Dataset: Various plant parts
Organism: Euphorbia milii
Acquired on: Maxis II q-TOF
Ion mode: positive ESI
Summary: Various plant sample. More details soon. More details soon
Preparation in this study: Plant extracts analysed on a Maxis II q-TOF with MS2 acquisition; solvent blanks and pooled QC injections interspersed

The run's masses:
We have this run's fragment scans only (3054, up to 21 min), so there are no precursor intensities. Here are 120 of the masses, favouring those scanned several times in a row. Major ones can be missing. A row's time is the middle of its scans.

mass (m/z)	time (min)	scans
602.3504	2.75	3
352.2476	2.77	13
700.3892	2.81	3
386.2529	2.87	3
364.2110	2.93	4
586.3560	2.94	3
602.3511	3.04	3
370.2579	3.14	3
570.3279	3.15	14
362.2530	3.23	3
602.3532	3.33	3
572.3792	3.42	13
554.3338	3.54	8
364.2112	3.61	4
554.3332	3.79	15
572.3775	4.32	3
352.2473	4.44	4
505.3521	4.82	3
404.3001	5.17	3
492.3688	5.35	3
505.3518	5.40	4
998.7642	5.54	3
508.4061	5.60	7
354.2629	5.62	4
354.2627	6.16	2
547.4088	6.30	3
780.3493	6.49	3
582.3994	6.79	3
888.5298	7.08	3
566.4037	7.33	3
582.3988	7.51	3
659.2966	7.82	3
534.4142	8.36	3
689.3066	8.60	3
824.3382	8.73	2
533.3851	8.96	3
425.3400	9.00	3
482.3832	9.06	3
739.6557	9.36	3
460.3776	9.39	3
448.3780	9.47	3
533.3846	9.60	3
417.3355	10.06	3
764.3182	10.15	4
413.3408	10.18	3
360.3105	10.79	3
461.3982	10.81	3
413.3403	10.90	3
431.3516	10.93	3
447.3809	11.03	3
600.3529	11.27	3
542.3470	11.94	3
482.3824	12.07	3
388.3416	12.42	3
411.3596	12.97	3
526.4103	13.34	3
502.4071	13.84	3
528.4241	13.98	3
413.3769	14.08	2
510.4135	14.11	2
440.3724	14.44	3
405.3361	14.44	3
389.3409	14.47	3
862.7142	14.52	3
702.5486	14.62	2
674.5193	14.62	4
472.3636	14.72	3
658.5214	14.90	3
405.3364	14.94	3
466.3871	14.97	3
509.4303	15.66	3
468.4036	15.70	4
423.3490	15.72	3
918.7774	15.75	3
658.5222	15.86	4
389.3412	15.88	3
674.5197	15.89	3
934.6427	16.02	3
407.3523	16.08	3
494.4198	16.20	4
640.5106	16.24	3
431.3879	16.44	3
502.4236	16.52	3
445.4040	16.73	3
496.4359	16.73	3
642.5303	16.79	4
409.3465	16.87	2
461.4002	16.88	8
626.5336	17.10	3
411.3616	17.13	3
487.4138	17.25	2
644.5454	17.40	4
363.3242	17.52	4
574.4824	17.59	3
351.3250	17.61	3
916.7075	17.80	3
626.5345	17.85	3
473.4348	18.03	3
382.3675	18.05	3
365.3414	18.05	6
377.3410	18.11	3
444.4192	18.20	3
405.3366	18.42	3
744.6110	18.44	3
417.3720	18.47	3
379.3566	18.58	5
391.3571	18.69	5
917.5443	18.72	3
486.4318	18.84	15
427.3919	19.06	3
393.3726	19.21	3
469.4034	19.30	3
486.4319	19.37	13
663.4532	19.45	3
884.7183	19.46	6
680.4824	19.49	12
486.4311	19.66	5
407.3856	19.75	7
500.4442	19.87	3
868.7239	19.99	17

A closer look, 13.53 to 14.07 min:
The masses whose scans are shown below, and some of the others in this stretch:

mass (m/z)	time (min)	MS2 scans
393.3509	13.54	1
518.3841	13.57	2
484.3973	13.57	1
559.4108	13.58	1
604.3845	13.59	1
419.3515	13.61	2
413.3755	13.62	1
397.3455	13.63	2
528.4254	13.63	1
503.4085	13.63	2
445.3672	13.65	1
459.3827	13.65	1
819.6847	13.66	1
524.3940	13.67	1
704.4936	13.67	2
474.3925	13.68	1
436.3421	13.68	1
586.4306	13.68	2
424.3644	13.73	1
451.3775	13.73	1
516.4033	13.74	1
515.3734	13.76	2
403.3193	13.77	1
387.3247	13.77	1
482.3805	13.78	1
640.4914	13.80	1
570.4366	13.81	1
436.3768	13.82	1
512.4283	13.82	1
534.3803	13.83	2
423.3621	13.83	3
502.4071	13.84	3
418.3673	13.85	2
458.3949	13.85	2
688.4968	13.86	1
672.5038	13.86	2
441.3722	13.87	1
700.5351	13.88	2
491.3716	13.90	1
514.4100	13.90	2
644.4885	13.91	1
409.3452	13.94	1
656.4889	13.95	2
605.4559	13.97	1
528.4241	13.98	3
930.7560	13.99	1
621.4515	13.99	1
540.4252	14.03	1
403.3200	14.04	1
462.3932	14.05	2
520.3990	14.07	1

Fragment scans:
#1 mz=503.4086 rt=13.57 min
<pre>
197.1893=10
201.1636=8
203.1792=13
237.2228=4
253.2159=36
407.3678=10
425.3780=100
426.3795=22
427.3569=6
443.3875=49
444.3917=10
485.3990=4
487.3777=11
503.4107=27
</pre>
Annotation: Ion formula probably C32H55O4+. Estimated probability 0.90.
Fragment ions:
503.4107: precursor
487.3777: C31H51O4+ (CH4 lost)
485.3990: C32H53O3+ (H2O lost)
443.3875: C30H51O2+ (C2H4O2 lost)
427.3569: C29H47O2+ (C3H8O2 lost)
425.3780: C30H49O+ (C2H6O3 lost)
407.3678: C30H47+
253.2159: C16H29O2+
203.1792: C15H23+
201.1636: C15H21+
197.1893: C13H25O+

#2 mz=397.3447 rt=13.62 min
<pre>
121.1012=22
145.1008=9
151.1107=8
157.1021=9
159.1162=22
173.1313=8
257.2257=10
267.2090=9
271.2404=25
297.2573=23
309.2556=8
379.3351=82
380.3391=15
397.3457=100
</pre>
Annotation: Ion formula C28H45O+; adduct and structure open. Estimated probability 0.94.
Fragment ions:
397.3457: precursor
379.3351: C28H43+ (H2O lost)
309.2556: C23H33+ (C5H12O lost)
297.2573: C22H33+
271.2404: C20H31+
267.2090: C20H27+
257.2257: C19H29+
173.1313: C13H17+
159.1162: C12H15+
157.1021: C12H13+
151.1107: C10H15O+
145.1008: C11H13+

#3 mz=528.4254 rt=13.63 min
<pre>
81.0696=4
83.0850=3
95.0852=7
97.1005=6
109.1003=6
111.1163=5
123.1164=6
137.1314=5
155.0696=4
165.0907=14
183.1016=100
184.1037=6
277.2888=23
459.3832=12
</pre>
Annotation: Ion formula probably C30H58NO6+. This ion alone may not settle the call. Estimated probability 0.65.
Fragment ions:
277.2888: C20H37+
183.1016: C10H15O3+
165.0907: C10H13O2+
155.0696: C8H11O3+
137.1314: C10H17+
123.1164: C9H15+
111.1163: C8H15+
109.1003: C8H13+
97.1005: C7H13+
95.0852: C7H11+

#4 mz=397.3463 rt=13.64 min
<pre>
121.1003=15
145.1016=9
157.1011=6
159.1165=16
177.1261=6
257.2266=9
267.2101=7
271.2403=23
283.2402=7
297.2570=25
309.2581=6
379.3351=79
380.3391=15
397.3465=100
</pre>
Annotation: Ion formula C28H45O+; adduct and structure open. Estimated probability 0.94.
Fragment ions:
397.3465: precursor
379.3351: C28H43+ (H2O lost)
309.2581: C23H33+ (C5H12O lost)
297.2570: C22H33+
283.2402: C21H31+
271.2403: C20H31+
267.2101: C20H27+
257.2266: C19H29+
177.1261: C12H17O+
159.1165: C12H15+
157.1011: C12H13+
145.1016: C11H13+

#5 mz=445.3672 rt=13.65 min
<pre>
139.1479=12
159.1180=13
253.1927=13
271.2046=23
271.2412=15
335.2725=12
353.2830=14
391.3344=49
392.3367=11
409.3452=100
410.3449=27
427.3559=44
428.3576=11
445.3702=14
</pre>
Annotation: Ion C29H49O3+, likely [M+H]+ of C29H48O3; structure open. Estimated probability 0.87. Class: Steroids and steroid derivatives.
Fragment ions:
445.3702: precursor
427.3559: C29H47O2+ (H2O lost)
409.3452: C29H45O+ (2 H2O lost)
391.3344: C29H43+ (3 H2O lost)
271.2412: C20H31+
271.2046: C19H27O+
159.1180: C12H15+
139.1479: C10H19+

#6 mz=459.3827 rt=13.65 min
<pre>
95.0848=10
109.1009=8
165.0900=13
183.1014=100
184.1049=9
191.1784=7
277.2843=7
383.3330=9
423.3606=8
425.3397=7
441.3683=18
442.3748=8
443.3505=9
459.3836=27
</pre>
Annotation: Ion formula probably C30H51O3+. Estimated probability 0.86.
Fragment ions:
459.3836: precursor
443.3505: C29H47O3+ (CH4 lost)
441.3683: C30H49O2+ (H2O lost)
425.3397: C29H45O2+
423.3606: C30H47O+ (2 H2O lost)
383.3330: C27H43O+ (C3H8O2 lost)
191.1784: C14H23+
183.1014: C10H15O3+
165.0900: C10H13O2+
109.1009: C8H13+
95.0848: C7H11+

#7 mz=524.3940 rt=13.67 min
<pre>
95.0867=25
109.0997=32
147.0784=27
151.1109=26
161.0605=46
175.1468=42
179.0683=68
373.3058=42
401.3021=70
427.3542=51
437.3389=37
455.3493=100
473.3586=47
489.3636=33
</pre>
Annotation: Ion formula probably C28H55NNaO6+. This ion alone may not settle the call. Estimated probability 0.51.
Fragment ions:
401.3021: C26H41O3+
161.0605: C10H9O2+
95.0867: C7H11+

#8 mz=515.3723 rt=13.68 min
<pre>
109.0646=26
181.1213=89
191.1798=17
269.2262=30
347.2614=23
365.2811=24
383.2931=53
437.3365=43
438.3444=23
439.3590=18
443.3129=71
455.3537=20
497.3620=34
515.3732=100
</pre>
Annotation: Ion formula probably C32H51O5+. Estimated probability 0.84.
Fragment ions:
515.3732: precursor
497.3620: C32H49O4+ (H2O lost)
455.3537: C30H47O3+ (C2H4O2 lost)
443.3129: C28H43O4+ (C4H8O lost)
439.3590: C30H47O2+ (C2H4O3 lost)
437.3365: C30H45O2+ (C2H6O3 lost)
383.2931: C26H39O2+
365.2811: C26H37O+
347.2614: C22H35O3+
269.2262: C20H29+
191.1798: C14H23+
181.1213: C11H17O2+
109.0646: C7H9O+

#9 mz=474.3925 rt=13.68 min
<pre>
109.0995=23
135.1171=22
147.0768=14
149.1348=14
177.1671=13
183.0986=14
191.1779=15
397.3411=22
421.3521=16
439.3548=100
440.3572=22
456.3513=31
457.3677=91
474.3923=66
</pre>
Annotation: Ion C30H52NO3+, likely [M+NH4]+ of C30H48O3; structure open. Estimated probability 0.94.
Fragment ions:
474.3923: precursor
457.3677: C30H49O3+ (NH3 lost)
439.3548: C30H47O2+ (H2O + NH3 lost)
397.3411: C28H45O+ (C2H7NO2 lost)
191.1779: C14H23+
135.1171: C10H15+
109.0995: C8H13+

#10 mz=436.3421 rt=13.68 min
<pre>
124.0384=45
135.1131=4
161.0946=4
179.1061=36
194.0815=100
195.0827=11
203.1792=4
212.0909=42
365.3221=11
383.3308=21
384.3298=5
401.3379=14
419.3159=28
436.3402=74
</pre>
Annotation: Ion formula probably C26H46NO4+. Estimated probability 0.85.
Possible structures (probability):
9% Maxacalcitol, C=C1C(=CC=C2CCCC3(C)C2CCC3C(C)OCCC(C)(C)O)CC(O)CC1O as [M+NH4]+
7% CCCCC(CC)COC(=O)C(=CC=C1CCCN1C)C(=O)OCC(CC)CCCC as [M+H]+
84% other
Fragment ions:
436.3402: precursor
419.3159: C26H43O4+ (NH3 lost)
212.0909: C10H14NO4+
203.1792: C15H23+
194.0815: C10H12NO3+
179.1061: C11H15O2+
161.0946: C11H13O+
124.0384: C6H6NO2+

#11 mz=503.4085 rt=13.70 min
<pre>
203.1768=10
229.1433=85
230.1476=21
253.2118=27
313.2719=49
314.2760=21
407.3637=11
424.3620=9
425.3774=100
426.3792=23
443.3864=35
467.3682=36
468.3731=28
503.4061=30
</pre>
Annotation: Ion formula probably C28H56NO6+. What was isolated is the M+1 isotope of that ion.

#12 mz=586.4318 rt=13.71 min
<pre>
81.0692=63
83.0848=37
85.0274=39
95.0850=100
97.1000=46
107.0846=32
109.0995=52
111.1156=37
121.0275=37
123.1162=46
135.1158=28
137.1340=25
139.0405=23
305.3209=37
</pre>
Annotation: Formula candidates: C32H60NO8+ 0.47. Low-mass fragments fit 137.1340 C10H17+, 111.1156 C8H15+, 97.1000 C7H13+, 83.0848 C6H11+.

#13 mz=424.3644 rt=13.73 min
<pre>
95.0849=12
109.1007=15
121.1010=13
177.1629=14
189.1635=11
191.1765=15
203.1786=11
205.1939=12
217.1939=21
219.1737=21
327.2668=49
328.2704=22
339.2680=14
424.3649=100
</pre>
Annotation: Ion formula probably C30H47O+. What was isolated is the M+1 isotope of that ion. Estimated probability 0.75.

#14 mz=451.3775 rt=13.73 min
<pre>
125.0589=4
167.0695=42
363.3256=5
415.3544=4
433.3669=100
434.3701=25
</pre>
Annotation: Ion C28H51O4+, likely [M+H]+ of C28H50O4; structure open. Estimated probability 0.81.
Fragment ions:
433.3669: C28H49O3+ (H2O lost)
415.3544: C28H47O2+ (2 H2O lost)
363.3256: C24H43O2+ (C4H8O2 lost)
167.0695: C9H11O3+
125.0589: C7H9O2+

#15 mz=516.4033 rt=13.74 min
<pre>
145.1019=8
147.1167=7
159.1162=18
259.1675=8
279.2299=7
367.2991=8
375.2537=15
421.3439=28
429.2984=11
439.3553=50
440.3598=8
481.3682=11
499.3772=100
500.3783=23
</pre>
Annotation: Ion formula probably C32H54NO4+. Estimated probability 0.84.
Fragment ions:
499.3772: C32H51O4+ (NH3 lost)
481.3682: C32H49O3+ (H2O + NH3 lost)
439.3553: C30H47O2+ (C2H7NO2 lost)
429.2984: C27H41O4+ (C5H13N lost)
421.3439: C30H45O+
375.2537: C23H35O4+
367.2991: C26H39O+
279.2299: C18H31O2+
259.1675: C17H23O2+
159.1162: C12H15+
147.1167: C11H15+
145.1019: C11H13+

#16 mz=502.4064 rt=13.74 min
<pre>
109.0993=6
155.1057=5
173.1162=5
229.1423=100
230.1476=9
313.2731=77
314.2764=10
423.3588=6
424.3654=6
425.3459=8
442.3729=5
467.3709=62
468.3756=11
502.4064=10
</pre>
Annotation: Ion formula probably C28H56NO6+.
Fragment ions:
502.4064: precursor
467.3709: C28H51O5+ (H2O + NH3 lost)
313.2731: C19H37O3+
229.1423: C12H21O4+
173.1162: C9H17O3+
155.1057: C9H15O2+
109.0993: C8H13+

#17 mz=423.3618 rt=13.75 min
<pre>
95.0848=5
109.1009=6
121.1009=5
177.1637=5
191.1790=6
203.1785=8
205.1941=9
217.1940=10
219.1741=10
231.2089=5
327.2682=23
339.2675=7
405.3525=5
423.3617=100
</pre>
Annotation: Ion formula probably C30H47O+. Estimated probability 0.88.
Fragment ions:
423.3617: precursor
405.3525: C30H45+ (H2O lost)
339.2675: C24H35O+ (C6H12 lost)
327.2682: C23H35O+ (C7H12 lost)
231.2089: C17H27+
219.1741: C15H23O+
217.1940: C16H25+
205.1941: C15H25+
203.1785: C15H23+
191.1790: C14H23+
177.1637: C13H21+
109.1009: C8H13+
95.0848: C7H11+

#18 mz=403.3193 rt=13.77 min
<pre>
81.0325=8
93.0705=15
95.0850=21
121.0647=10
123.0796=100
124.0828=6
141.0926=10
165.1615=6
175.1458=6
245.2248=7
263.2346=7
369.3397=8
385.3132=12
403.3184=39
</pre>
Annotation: Ion formula probably C26H43O3+. Estimated probability 0.85.
Fragment ions:
403.3184: precursor
385.3132: C26H41O2+ (H2O lost)
263.2346: C18H31O+
245.2248: C18H29+
175.1458: C13H19+
165.1615: C12H21+
141.0926: C8H13O2+
123.0796: C8H11O+
121.0647: C8H9O+
95.0850: C7H11+
93.0705: C7H9+
81.0325: C5H5O+

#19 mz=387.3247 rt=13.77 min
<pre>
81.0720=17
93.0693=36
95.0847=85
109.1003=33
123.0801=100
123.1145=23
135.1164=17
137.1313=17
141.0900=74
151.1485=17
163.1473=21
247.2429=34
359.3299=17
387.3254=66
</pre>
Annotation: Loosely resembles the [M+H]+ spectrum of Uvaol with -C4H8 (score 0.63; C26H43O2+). Formula candidates: C26H43O2+ 0.82; C21H43N2O4+ 0.10. Under C26H43O2+: fragment formulas: 359.3299 C25H43O+, 247.2429 C18H31+, 163.1473 C12H19+, 151.1485 C11H19+, 141.0900 C8H13O2+, 137.1313 C10H17+, 135.1164 C10H15+, 123.0801 C8H11O+, 109.1003 C8H13+, 95.0847 C7H11+, 93.0693 C7H9+. Neutral losses: CO to 359.3299.

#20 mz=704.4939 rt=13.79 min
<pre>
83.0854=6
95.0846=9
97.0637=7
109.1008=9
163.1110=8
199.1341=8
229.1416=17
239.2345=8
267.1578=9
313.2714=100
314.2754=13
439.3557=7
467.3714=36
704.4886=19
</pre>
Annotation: Ion formula probably C37H70NO11+. Estimated probability 0.53.
Fragment ions:
704.4886: precursor
467.3714: C28H51O5+
313.2714: C19H37O3+
267.1578: C15H23O4+
239.2345: C16H31O+
229.1416: C12H21O4+
199.1341: C11H19O3+
163.1110: C11H15O+
109.1008: C8H13+
97.0637: C6H9O+
95.0846: C7H11+
83.0854: C6H11+

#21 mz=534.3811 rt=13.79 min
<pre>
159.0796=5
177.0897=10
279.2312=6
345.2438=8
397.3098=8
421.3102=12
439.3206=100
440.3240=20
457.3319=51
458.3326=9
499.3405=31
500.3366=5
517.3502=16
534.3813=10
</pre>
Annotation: Ion C31H52NO6+, likely [M+NH4]+ of C31H48O6; structure open. Estimated probability 0.92.
Fragment ions:
534.3813: precursor
517.3502: C31H49O6+ (NH3 lost)
500.3366: C30H46NO5+
499.3405: C31H47O5+ (H2O + NH3 lost)
457.3319: C29H45O4+ (C2H7NO2 lost)
439.3206: C29H43O3+
421.3102: C29H41O2+
397.3098: C27H41O2+
345.2438: C22H33O3+
279.2312: C18H31O2+
177.0897: C11H13O2+
159.0796: C11H11O+

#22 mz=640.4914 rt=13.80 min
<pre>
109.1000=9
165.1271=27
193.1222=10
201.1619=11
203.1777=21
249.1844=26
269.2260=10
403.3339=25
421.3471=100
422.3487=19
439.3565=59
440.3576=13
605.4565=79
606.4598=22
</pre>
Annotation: Ion formula probably C40H66NO5+. Estimated probability 0.57.
Fragment ions:
605.4565: C40H61O4+ (H2O + NH3 lost)
439.3565: C30H47O2+
421.3471: C30H45O+
403.3339: C30H43+
269.2260: C20H29+
249.1844: C16H25O2+
203.1777: C15H23+
201.1619: C15H21+
193.1222: C12H17O2+
165.1271: C11H17O+
109.1000: C8H13+

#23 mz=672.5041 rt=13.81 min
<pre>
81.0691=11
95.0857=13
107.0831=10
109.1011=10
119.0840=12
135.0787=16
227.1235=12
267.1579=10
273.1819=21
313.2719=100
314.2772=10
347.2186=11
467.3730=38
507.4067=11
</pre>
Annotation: Ion C37H70NO9+, likely [M+NH4]+ of C37H66O9; structure open. Estimated probability 0.76.
Fragment ions:
507.4067: C31H55O5+
467.3730: C28H51O5+
347.2186: C21H31O4+
313.2719: C19H37O3+
273.1819: C18H25O2+
267.1579: C15H23O4+
135.0787: C9H11O+
119.0840: C9H11+
109.1011: C8H13+
95.0857: C7H11+
81.0691: C6H9+

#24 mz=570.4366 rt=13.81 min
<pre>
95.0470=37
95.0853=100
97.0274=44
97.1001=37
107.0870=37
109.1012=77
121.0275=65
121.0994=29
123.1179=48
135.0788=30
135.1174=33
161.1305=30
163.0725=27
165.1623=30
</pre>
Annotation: Ion formula probably C32H60NO7+. This scan alone may not settle the call. Estimated probability 0.82.
Fragment ions:
165.1623: C12H21+
135.1174: C10H15+
135.0788: C9H11O+
123.1179: C9H15+
121.0275: C7H5O2+
109.1012: C8H13+
107.0870: C8H11+
97.1001: C7H13+
97.0274: C5H5O2+
95.0853: C7H11+

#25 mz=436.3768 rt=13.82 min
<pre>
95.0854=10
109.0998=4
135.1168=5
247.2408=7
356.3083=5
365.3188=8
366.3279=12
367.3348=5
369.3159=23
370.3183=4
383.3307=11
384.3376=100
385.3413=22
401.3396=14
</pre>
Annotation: Ion formula probably C27H50NO3+. Estimated probability 0.69. Class: Steroids and steroid derivatives.
Possible structures for C27H46O3 [M+NH4]+ (probability):
23% 7alpha,25-dihydroxycholesterol, CC(CCCC(C)(C)O)C1CCC2C3C(O)C=C4CC(O)CCC4(C)C3CCC12C
12% cholest-5-ene-3beta,7alpha,26-triol, CC(CO)CCCC(C)C1CCC2C3C(O)C=C4CC(O)CCC4(C)C3CCC12C
7% 7alpha,24-dihydroxycholesterol, CC(C)C(O)CCC(C)C1CCC2C3C(O)C=C4CC(O)CCC4(C)C3CCC12C
5% 4beta,7alpha-dihydroxycholesterol, CC(C)CCCC(C)C1CCC2C3C(O)C=C4C(O)C(O)CCC4(C)C3CCC12C
53% other
Fragment ions:
401.3396: C27H45O2+ (H2O + NH3 lost)
383.3307: C27H43O+ (2 H2O + NH3 lost)
369.3159: C26H41O+
365.3188: C27H41+
247.2408: C18H31+
135.1168: C10H15+
109.0998: C8H13+
95.0854: C7H11+

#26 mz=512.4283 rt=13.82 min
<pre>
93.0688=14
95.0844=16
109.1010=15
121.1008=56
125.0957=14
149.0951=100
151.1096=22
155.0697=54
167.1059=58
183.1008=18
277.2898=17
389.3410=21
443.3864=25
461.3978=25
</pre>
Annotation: Formula candidates: C30H58NO5+ 0.49.

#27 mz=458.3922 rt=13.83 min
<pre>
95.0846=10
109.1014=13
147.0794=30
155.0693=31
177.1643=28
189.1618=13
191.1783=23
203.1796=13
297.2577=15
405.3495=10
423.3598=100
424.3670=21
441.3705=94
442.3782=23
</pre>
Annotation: Ion C30H52NO2+, likely [M+NH4]+ of C30H48O2; structure open. Estimated probability 0.96.
Fragment ions:
441.3705: C30H49O2+ (NH3 lost)
423.3598: C30H47O+ (H2O + NH3 lost)
405.3495: C30H45+ (2 H2O + NH3 lost)
297.2577: C22H33+
203.1796: C15H23+
191.1783: C14H23+
189.1618: C14H21+
177.1643: C13H21+
147.0794: C10H11O+
109.1014: C8H13+
95.0846: C7H11+

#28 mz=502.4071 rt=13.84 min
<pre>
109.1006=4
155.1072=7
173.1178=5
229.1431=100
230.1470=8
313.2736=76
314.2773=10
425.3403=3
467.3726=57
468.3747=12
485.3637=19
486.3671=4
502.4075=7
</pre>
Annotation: Ion formula probably C28H56NO6+.
Fragment ions:
502.4075: precursor
467.3726: C28H51O5+ (H2O + NH3 lost)
313.2736: C19H37O3+
229.1431: C12H21O4+
173.1178: C9H17O3+
155.1072: C9H15O2+

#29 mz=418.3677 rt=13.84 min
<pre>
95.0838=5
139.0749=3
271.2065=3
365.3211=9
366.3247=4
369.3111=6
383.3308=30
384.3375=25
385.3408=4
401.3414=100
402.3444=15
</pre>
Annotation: Ion C27H48NO2+, likely [M+NH4]+ of C27H44O2; structure open. Estimated probability 0.93.
Fragment ions:
401.3414: C27H45O2+ (NH3 lost)
383.3308: C27H43O+ (H2O + NH3 lost)
369.3111: C26H41O+
365.3211: C27H41+ (2 H2O + NH3 lost)
95.0838: C7H11+

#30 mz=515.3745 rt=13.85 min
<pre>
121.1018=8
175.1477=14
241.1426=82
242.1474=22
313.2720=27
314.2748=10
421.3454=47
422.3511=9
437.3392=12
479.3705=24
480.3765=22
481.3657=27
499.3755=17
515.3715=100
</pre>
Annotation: Ion formula probably C32H51O5+. This scan alone may not settle the call. Estimated probability 0.81.
Fragment ions:
515.3715: precursor
437.3392: C30H45O2+ (C2H6O3 lost)
421.3454: C30H45O+ (C2H6O4 lost)
313.2720: C19H37O3+
241.1426: C13H21O4+
175.1477: C13H19+

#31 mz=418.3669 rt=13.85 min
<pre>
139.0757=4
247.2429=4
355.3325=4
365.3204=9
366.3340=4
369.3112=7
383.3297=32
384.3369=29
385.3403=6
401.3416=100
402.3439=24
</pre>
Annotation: Ion C27H48NO2+, likely [M+NH4]+ of C27H44O2; structure open. Estimated probability 0.89. Class: Steroids and steroid derivatives.
Fragment ions:
401.3416: C27H45O2+ (NH3 lost)
383.3297: C27H43O+ (H2O + NH3 lost)
369.3112: C26H41O+
366.3340: C23H44NO2+ (C4H4 lost)
365.3204: C27H41+ (2 H2O + NH3 lost)
355.3325: C26H43+ (CH5NO2 lost)
139.0757: C8H11O2+

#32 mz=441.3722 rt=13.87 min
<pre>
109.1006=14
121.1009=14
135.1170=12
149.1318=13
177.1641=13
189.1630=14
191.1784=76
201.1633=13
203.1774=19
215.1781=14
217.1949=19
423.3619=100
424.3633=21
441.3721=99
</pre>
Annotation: Ion formula C30H49O2+; adduct and structure open. Estimated probability 1.00. Class: Prenol lipids.
Fragment ions:
441.3721: precursor
423.3619: C30H47O+ (H2O lost)
217.1949: C16H25+
215.1781: C16H23+
203.1774: C15H23+
201.1633: C15H21+
191.1784: C14H23+
189.1630: C14H21+
177.1641: C13H21+
135.1170: C10H15+
109.1006: C8H13+

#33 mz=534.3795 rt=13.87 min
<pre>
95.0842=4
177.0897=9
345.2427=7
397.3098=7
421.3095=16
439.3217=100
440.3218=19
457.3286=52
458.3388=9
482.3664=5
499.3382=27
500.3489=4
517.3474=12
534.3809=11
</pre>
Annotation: Ion C31H52NO6+, likely [M+NH4]+ of C31H48O6; structure open. Estimated probability 0.92.
Fragment ions:
534.3809: precursor
517.3474: C31H49O6+ (NH3 lost)
499.3382: C31H47O5+ (H2O + NH3 lost)
457.3286: C29H45O4+ (C2H7NO2 lost)
439.3217: C29H43O3+
421.3095: C29H41O2+
397.3098: C27H41O2+
345.2427: C22H33O3+
177.0897: C11H13O2+
95.0842: C7H11+

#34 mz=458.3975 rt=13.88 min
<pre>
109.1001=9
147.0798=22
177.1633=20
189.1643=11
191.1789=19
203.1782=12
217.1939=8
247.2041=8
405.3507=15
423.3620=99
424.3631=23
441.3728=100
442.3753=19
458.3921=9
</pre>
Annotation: Ion C30H52NO2+, likely [M+NH4]+ of C30H48O2; structure open. Estimated probability 0.97.
Fragment ions:
441.3728: C30H49O2+ (NH3 lost)
423.3620: C30H47O+ (H2O + NH3 lost)
405.3507: C30H45+ (2 H2O + NH3 lost)
247.2041: C17H27O+
217.1939: C16H25+
203.1782: C15H23+
191.1789: C14H23+
189.1643: C14H21+
177.1633: C13H21+
147.0798: C10H11O+
109.1001: C8H13+

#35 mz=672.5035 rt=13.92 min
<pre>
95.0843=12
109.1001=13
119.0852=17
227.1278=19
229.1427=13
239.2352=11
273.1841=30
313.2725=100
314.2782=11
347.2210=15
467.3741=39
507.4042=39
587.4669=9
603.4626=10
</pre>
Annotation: Ion C37H70NO9+, likely [M+NH4]+ of C37H66O9; structure open. Estimated probability 0.79.
Fragment ions:
507.4042: C31H55O5+
467.3741: C28H51O5+
347.2210: C21H31O4+
313.2725: C19H37O3+
273.1841: C18H25O2+
239.2352: C16H31O+
229.1427: C12H21O4+
227.1278: C12H19O4+
119.0852: C9H11+
109.1001: C8H13+
95.0843: C7H11+

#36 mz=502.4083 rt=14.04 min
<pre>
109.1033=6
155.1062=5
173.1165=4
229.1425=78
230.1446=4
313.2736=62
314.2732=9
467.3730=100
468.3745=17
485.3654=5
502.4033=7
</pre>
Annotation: Ion formula probably C28H56NO6+.
Fragment ions:
502.4033: precursor
467.3730: C28H51O5+ (H2O + NH3 lost)
313.2736: C19H37O3+
229.1425: C12H21O4+
173.1165: C9H17O3+
155.1062: C9H15O2+

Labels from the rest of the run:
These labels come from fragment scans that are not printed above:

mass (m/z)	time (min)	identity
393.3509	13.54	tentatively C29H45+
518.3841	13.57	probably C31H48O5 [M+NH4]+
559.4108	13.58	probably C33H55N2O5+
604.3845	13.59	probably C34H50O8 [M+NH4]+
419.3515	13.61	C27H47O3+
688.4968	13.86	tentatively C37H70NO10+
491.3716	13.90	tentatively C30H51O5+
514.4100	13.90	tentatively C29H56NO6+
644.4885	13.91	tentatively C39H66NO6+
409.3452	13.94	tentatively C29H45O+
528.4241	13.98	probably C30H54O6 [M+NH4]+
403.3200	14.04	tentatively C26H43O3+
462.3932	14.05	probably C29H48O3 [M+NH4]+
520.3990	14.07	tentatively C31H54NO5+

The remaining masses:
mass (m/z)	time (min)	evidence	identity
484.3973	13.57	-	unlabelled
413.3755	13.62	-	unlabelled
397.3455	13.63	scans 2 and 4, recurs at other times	C28H45O+ (perhaps background, or a peak's tail)
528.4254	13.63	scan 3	tentatively C30H58NO6+
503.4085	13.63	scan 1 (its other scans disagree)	tentatively C32H55O4+
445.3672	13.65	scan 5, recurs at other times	probably C29H48O3 [M+H]+ (perhaps background, or a peak's tail)
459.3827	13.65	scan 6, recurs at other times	tentatively C30H51O3+ (perhaps background, or a peak's tail)
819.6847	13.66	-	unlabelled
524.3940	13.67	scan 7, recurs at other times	tentatively C28H55NNaO6+ (perhaps background, or a peak's tail)
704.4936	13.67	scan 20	tentatively C37H70NO11+
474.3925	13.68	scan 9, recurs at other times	probably C30H48O3 [M+NH4]+ (perhaps background, or a peak's tail)
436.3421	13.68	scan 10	tentatively C26H46NO4+
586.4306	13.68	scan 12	unlabelled
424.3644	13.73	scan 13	perhaps an isotope peak of C30H47O+
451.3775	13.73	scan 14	probably C28H50O4 [M+H]+
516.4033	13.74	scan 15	tentatively C32H54NO4+
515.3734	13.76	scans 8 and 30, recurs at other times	tentatively C32H51O5+ (perhaps background, or a peak's tail)
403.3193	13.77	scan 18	tentatively C26H43O3+
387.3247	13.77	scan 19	unlabelled
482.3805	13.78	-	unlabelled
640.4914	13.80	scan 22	tentatively C40H66NO5+
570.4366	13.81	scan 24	tentatively C32H60NO7+
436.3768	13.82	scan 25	tentatively C27H50NO3+
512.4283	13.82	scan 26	unlabelled
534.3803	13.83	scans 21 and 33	probably C31H48O6 [M+NH4]+
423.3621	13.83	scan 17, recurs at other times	tentatively C30H47O+ (perhaps background, or a peak's tail)
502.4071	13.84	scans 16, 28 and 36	tentatively C28H56NO6+
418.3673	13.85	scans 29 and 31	probably C27H44O2 [M+NH4]+
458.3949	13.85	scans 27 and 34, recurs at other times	probably C30H48O2 [M+NH4]+ (perhaps background, or a peak's tail)
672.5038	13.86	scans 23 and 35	probably C37H66O9 [M+NH4]+
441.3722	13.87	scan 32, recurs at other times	C30H49O2+ (perhaps background, or a peak's tail)
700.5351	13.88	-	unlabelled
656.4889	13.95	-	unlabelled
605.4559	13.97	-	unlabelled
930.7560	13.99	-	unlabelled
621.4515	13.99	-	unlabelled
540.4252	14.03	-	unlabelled